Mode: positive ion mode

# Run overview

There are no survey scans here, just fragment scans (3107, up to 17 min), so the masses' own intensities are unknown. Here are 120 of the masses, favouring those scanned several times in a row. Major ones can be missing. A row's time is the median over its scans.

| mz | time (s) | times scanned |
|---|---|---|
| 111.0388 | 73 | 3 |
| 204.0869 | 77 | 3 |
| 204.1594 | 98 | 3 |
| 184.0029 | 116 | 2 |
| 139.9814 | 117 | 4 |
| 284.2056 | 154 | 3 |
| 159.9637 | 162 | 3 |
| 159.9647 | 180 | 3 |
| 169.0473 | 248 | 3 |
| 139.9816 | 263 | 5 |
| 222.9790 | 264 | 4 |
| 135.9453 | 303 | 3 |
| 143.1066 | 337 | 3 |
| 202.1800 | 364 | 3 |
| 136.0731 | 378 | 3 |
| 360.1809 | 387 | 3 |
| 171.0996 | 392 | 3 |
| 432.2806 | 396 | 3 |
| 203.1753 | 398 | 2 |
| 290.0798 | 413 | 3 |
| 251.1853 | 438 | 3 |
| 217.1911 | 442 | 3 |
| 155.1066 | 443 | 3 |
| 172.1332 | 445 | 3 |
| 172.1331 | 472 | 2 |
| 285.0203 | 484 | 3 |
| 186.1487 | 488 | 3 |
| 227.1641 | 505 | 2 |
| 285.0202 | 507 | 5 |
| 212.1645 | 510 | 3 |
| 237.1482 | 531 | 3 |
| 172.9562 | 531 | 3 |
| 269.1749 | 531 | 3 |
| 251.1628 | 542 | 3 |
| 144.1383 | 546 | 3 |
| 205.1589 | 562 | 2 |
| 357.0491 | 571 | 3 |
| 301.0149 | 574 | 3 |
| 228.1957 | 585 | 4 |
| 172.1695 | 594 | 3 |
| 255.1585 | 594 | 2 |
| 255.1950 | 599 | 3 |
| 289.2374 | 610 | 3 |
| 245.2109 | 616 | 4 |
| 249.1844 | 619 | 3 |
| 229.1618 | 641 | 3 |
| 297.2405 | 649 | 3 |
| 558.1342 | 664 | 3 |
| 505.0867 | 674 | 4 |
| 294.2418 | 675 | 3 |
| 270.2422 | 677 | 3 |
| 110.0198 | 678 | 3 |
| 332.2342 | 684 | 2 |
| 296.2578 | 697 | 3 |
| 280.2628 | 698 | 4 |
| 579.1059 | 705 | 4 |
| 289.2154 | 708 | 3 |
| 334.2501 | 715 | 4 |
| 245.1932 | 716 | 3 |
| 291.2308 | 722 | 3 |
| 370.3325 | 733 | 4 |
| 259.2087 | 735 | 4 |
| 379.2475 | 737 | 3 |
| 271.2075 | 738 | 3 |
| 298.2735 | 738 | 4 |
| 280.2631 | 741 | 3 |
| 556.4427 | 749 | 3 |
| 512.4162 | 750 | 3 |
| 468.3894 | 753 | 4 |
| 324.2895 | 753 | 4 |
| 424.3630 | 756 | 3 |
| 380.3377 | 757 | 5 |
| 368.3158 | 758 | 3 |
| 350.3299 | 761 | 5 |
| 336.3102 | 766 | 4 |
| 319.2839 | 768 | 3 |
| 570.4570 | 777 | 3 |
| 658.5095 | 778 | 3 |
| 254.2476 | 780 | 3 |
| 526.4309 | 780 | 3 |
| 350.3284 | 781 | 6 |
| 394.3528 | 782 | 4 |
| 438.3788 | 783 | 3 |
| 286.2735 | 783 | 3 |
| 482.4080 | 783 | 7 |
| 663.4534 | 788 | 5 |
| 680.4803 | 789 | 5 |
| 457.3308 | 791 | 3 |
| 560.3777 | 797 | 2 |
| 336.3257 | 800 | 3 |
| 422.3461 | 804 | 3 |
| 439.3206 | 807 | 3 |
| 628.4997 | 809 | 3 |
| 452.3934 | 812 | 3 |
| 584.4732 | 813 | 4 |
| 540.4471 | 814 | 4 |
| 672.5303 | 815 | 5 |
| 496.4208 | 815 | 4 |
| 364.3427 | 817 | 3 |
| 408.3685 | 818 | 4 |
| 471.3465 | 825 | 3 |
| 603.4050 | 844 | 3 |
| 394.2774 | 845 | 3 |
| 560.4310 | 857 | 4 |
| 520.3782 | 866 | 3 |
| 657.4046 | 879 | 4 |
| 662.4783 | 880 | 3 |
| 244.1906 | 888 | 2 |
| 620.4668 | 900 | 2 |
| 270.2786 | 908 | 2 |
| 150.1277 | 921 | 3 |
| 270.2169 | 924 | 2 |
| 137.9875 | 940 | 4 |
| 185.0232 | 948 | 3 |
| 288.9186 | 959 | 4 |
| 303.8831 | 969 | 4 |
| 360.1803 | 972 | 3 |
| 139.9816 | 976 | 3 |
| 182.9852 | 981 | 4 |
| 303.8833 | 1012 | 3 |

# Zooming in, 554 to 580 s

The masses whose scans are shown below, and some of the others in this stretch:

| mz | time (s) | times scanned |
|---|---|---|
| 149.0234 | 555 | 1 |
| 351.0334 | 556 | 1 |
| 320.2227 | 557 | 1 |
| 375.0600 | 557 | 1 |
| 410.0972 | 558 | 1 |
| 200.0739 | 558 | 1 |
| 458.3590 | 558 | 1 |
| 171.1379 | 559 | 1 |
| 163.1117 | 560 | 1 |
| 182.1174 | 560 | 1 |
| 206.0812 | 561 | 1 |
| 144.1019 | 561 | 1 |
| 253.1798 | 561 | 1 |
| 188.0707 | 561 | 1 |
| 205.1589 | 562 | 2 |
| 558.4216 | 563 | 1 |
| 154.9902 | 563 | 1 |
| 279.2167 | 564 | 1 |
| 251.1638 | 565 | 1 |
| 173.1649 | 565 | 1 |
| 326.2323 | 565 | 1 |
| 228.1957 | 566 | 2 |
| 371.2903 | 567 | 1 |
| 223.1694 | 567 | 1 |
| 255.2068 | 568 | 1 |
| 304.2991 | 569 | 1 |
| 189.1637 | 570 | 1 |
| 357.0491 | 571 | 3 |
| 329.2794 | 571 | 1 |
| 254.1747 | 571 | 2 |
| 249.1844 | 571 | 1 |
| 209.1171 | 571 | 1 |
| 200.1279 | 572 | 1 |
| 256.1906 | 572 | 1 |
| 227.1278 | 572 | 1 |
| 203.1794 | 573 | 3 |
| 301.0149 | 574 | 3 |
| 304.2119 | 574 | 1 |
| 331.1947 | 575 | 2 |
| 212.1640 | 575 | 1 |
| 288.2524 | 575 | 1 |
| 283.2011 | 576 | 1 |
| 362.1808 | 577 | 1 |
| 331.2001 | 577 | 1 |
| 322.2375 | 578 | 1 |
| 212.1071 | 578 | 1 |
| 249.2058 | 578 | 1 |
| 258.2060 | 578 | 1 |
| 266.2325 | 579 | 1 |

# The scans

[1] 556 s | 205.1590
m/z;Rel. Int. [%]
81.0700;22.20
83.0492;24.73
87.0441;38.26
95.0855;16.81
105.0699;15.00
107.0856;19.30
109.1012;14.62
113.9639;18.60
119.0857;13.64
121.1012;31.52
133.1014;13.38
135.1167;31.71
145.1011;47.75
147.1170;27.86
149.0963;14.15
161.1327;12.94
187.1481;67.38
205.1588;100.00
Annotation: Ion formula C14H21O+; adduct and structure open.

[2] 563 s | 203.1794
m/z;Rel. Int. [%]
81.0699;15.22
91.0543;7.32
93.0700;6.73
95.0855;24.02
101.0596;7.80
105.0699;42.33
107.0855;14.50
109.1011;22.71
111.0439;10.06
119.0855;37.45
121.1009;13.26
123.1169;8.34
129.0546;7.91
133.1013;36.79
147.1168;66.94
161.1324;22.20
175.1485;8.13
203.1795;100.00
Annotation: Ion formula C15H23+; adduct and structure open.

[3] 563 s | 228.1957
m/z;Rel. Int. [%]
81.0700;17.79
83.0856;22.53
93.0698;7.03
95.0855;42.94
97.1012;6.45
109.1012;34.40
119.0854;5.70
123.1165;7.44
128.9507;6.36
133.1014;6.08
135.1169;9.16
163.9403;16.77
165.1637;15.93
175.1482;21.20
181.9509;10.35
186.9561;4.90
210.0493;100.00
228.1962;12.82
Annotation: Ion formula C13H26NO2+; adduct and structure open.

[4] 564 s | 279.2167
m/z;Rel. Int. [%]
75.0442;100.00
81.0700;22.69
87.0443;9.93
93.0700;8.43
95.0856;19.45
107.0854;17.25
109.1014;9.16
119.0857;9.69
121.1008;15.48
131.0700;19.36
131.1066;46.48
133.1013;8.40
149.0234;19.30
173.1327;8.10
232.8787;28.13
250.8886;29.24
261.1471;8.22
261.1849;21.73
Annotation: Likely formula C14H30O5 ([M+H]+, ion C14H31O5+). Class: Organooxygen compounds. This scan alone may not settle the call.
Ranked candidates for C14H30O5 [M+H]+: 0.10 2-[2-[2-(2-hexoxyethoxy)ethoxy]ethoxy]ethanol, CCCCCCOCCOCCOCCOCCO (in silico) | 0.08 2-[2-[2-[2-(4-methylpentoxy)ethoxy]ethoxy]ethoxy]ethanol, CC(C)CCCOCCOCCOCCOCCO | 0.04 2-[2-[2-[2-(3-methylpentoxy)ethoxy]ethoxy]ethoxy]ethanol, CCC(C)CCOCCOCCOCCOCCO | 0.78 something else

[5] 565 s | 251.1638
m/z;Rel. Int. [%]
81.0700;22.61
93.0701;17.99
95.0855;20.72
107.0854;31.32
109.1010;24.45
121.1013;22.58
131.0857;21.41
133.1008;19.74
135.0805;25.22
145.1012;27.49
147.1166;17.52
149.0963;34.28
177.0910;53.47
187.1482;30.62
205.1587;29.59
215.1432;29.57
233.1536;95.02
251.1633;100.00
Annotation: Likely formula C15H22O3 ([M+H]+, ion C15H23O3+).

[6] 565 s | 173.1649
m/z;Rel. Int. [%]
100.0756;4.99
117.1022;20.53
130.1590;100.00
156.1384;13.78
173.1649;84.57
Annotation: Ion formula C9H21N2O+; adduct and structure open. Class: Organic carbonic acids and derivatives.

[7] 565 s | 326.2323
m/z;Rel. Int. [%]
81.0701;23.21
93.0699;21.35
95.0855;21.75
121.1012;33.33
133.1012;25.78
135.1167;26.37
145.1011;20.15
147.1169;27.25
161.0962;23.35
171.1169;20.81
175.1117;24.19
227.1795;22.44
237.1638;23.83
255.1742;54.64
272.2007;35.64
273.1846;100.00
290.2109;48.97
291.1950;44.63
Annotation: Ion formula C18H32NO4+; adduct and structure open.

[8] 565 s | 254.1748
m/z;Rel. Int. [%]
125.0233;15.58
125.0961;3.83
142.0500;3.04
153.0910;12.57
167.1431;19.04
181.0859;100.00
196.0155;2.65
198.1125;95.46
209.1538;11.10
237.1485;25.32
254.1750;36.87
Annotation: Ion formula C14H24NO3+; adduct and structure open.

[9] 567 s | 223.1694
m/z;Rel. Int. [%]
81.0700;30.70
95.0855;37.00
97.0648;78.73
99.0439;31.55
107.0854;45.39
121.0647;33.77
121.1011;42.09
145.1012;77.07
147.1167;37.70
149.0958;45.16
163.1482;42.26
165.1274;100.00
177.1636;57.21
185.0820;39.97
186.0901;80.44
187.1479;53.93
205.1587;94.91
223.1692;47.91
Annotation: Ion formula C14H23O2+; adduct and structure open.

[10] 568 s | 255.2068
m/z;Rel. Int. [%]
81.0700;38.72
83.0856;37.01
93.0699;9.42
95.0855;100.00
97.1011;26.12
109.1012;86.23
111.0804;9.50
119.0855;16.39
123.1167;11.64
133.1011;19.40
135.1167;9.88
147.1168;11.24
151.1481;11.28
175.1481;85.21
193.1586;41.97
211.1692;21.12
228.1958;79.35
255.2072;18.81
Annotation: Ion formula C14H27N2O2+; adduct and structure open.

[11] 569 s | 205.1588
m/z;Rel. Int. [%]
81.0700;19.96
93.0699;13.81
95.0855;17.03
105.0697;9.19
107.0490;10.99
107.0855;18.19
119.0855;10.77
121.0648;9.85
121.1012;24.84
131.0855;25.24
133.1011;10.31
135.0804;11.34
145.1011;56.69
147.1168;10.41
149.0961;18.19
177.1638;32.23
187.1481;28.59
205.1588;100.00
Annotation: Ion formula C14H21O+; adduct and structure open.

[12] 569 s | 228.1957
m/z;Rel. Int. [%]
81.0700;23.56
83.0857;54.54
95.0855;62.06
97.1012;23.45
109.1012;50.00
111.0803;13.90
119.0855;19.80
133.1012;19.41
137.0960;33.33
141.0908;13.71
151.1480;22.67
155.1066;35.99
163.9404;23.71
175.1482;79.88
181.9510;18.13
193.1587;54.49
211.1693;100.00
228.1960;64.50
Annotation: Ion formula C13H26NO2+; adduct and structure open. Class: Fatty Acyls.

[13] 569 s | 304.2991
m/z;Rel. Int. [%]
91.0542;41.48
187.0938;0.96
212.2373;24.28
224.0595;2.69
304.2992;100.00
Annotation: Ion formula C21H38N+; adduct and structure open. Class: Benzene and substituted derivatives.

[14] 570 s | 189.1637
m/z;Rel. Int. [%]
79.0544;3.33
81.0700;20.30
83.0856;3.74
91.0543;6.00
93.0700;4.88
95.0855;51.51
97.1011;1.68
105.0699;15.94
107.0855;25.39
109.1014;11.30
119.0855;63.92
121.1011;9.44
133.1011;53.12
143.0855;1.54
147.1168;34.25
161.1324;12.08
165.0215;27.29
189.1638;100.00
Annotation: Ion formula C14H21+; adduct and structure open.

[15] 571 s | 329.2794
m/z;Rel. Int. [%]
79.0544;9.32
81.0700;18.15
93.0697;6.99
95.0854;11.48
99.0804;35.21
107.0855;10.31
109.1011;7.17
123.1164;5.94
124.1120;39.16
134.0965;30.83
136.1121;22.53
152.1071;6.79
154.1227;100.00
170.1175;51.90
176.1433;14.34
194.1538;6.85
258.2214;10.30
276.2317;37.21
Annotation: Tentative composition C18H37N2O3+.

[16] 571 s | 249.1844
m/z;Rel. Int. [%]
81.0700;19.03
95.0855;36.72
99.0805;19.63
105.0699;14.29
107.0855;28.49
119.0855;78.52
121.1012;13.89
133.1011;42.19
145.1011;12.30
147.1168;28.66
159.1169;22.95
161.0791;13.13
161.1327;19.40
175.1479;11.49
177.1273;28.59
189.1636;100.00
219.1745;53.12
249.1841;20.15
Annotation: Ion formula C16H25O2+; adduct and structure open.

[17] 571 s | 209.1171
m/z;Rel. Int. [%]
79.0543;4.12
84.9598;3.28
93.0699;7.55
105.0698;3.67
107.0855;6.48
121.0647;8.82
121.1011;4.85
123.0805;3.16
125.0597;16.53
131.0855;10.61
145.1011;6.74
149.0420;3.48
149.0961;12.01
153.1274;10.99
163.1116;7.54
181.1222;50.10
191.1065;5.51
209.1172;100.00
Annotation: Ion formula C12H17O3+; adduct and structure open.

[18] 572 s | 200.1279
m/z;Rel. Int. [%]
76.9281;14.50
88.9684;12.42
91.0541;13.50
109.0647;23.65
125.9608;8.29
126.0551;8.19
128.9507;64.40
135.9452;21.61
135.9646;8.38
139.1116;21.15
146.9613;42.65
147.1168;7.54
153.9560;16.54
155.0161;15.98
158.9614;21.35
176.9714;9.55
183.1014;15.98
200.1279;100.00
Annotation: Precursor loses NH3 to 183.1014, C3H9NO2 to 109.0647. Ion formula C10H18NO3+; adduct and structure open. Much of the strong signal is not assigned to this ion.

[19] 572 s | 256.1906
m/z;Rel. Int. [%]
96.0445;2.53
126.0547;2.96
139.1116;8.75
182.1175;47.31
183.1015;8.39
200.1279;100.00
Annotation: Likely formula C14H25NO3 ([M+H]+, ion C14H26NO3+).

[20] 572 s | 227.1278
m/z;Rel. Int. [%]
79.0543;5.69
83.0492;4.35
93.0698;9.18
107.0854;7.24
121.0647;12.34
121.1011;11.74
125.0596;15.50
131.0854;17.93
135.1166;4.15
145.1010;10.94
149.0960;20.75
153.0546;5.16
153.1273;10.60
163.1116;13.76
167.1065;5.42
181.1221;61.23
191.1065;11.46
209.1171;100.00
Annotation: Likely formula C12H18O4 ([M+H]+, ion C12H19O4+).

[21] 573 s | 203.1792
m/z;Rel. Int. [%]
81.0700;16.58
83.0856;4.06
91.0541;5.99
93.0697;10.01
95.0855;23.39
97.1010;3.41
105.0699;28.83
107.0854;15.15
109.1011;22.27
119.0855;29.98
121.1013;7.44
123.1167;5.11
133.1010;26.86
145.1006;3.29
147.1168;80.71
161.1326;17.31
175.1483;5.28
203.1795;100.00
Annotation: Ion formula C15H23+; adduct and structure open.

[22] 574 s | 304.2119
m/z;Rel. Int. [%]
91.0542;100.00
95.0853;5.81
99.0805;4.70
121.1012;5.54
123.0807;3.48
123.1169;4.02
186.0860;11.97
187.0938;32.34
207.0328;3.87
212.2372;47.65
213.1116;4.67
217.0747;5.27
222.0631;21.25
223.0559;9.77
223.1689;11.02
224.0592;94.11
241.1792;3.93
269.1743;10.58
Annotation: Precursor loses H2O + NH3 to 269.1743. Tentative composition C15H30NO5+. This spectrum alone may not be enough to confirm it.

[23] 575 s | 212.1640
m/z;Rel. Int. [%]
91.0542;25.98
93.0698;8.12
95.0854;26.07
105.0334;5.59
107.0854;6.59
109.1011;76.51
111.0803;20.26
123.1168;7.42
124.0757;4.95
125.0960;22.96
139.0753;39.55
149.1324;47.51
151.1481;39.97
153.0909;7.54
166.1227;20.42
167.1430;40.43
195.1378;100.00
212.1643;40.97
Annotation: Ion formula C12H22NO2+; adduct and structure open.

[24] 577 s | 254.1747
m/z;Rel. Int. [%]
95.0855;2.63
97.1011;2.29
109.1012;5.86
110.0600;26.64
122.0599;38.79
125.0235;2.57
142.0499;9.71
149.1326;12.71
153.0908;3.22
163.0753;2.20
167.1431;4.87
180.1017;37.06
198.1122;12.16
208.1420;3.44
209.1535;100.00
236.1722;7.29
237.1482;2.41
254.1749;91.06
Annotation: Ion formula C14H24NO3+; adduct and structure open.

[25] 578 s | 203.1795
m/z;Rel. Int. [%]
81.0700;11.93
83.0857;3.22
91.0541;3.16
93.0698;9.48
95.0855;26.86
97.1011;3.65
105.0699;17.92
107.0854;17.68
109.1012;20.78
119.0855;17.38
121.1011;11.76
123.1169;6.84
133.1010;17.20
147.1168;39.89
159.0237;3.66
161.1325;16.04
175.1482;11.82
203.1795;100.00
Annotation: Ion formula C15H23+; adduct and structure open.

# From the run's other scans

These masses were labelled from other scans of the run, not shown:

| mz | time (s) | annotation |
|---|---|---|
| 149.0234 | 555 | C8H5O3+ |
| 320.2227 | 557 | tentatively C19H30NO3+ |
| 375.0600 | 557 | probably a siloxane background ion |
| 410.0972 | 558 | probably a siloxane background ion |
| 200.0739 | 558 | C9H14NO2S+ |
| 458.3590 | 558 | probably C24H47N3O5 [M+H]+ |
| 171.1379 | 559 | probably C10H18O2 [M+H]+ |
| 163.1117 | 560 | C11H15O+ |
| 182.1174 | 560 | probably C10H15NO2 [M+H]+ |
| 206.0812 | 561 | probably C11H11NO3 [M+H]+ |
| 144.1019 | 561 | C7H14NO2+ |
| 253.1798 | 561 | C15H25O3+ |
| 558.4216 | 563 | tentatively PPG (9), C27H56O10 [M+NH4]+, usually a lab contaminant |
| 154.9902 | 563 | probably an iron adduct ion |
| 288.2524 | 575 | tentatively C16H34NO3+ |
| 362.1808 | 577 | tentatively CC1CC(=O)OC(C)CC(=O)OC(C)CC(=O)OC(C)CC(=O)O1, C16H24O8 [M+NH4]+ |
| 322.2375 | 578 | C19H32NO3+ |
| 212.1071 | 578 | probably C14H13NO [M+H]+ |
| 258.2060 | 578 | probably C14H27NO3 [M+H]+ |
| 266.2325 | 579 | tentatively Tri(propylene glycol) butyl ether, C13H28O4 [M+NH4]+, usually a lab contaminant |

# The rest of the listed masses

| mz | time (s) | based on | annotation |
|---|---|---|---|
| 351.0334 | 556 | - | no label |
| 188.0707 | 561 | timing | probably [M+H-H2O]+ of the molecule that gives 206.0812 (C11H11NO3) |
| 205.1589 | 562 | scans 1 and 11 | C14H21O+ |
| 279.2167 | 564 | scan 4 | probably C14H30O5 [M+H]+ |
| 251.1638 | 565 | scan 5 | probably C15H22O3 [M+H]+ |
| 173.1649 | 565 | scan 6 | C9H21N2O+ |
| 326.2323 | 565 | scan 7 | C18H32NO4+ |
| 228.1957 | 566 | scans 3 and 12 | C13H26NO2+ |
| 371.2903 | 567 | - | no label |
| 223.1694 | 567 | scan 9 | C14H23O2+ |
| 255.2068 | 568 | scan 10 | C14H27N2O2+ |
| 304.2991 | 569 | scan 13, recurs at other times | C21H38N+ (perhaps background, or a peak's tail) |
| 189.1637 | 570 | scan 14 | C14H21+ |
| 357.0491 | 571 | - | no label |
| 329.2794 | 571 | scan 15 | tentatively C18H37N2O3+ |
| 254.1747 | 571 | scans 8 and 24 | C14H24NO3+ |
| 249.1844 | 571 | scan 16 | C16H25O2+ |
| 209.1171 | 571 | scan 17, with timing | probably [M+H-H2O]+ of the molecule that gives 227.1278 (C12H18O4) |
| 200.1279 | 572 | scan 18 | probably C10H18NO3+ (the spectrum may be mixed) |
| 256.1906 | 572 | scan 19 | probably C14H25NO3 [M+H]+ |
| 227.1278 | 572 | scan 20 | probably C12H18O4 [M+H]+ |
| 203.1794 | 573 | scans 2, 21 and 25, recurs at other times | C15H23+ (perhaps background, or a peak's tail) |
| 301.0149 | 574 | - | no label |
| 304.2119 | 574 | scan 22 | tentatively C15H30NO5+ |
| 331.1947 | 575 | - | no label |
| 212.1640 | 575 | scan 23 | C12H22NO2+ |
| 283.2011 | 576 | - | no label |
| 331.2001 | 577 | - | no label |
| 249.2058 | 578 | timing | probably [M+H]+ of the molecule that gives 266.2325 (tentatively Tri(propylene glycol) butyl ether), usually a lab contaminant |

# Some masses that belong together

- At 561 s, 2 masses probably come from one molecule, C11H11NO3: 206.0812 [M+H]+ and 188.0707 [M+H-H2O]+.
- At 572 s, 2 masses probably come from one molecule, C12H18O4: 227.1278 [M+H]+ and 209.1171 [M+H-H2O]+.
- At 579 s, 2 masses probably come from one molecule, tentatively Tri(propylene glycol) butyl ether (C13H28O4), usually a lab contaminant: 266.2325 [M+NH4]+ and 249.2058 [M+H]+.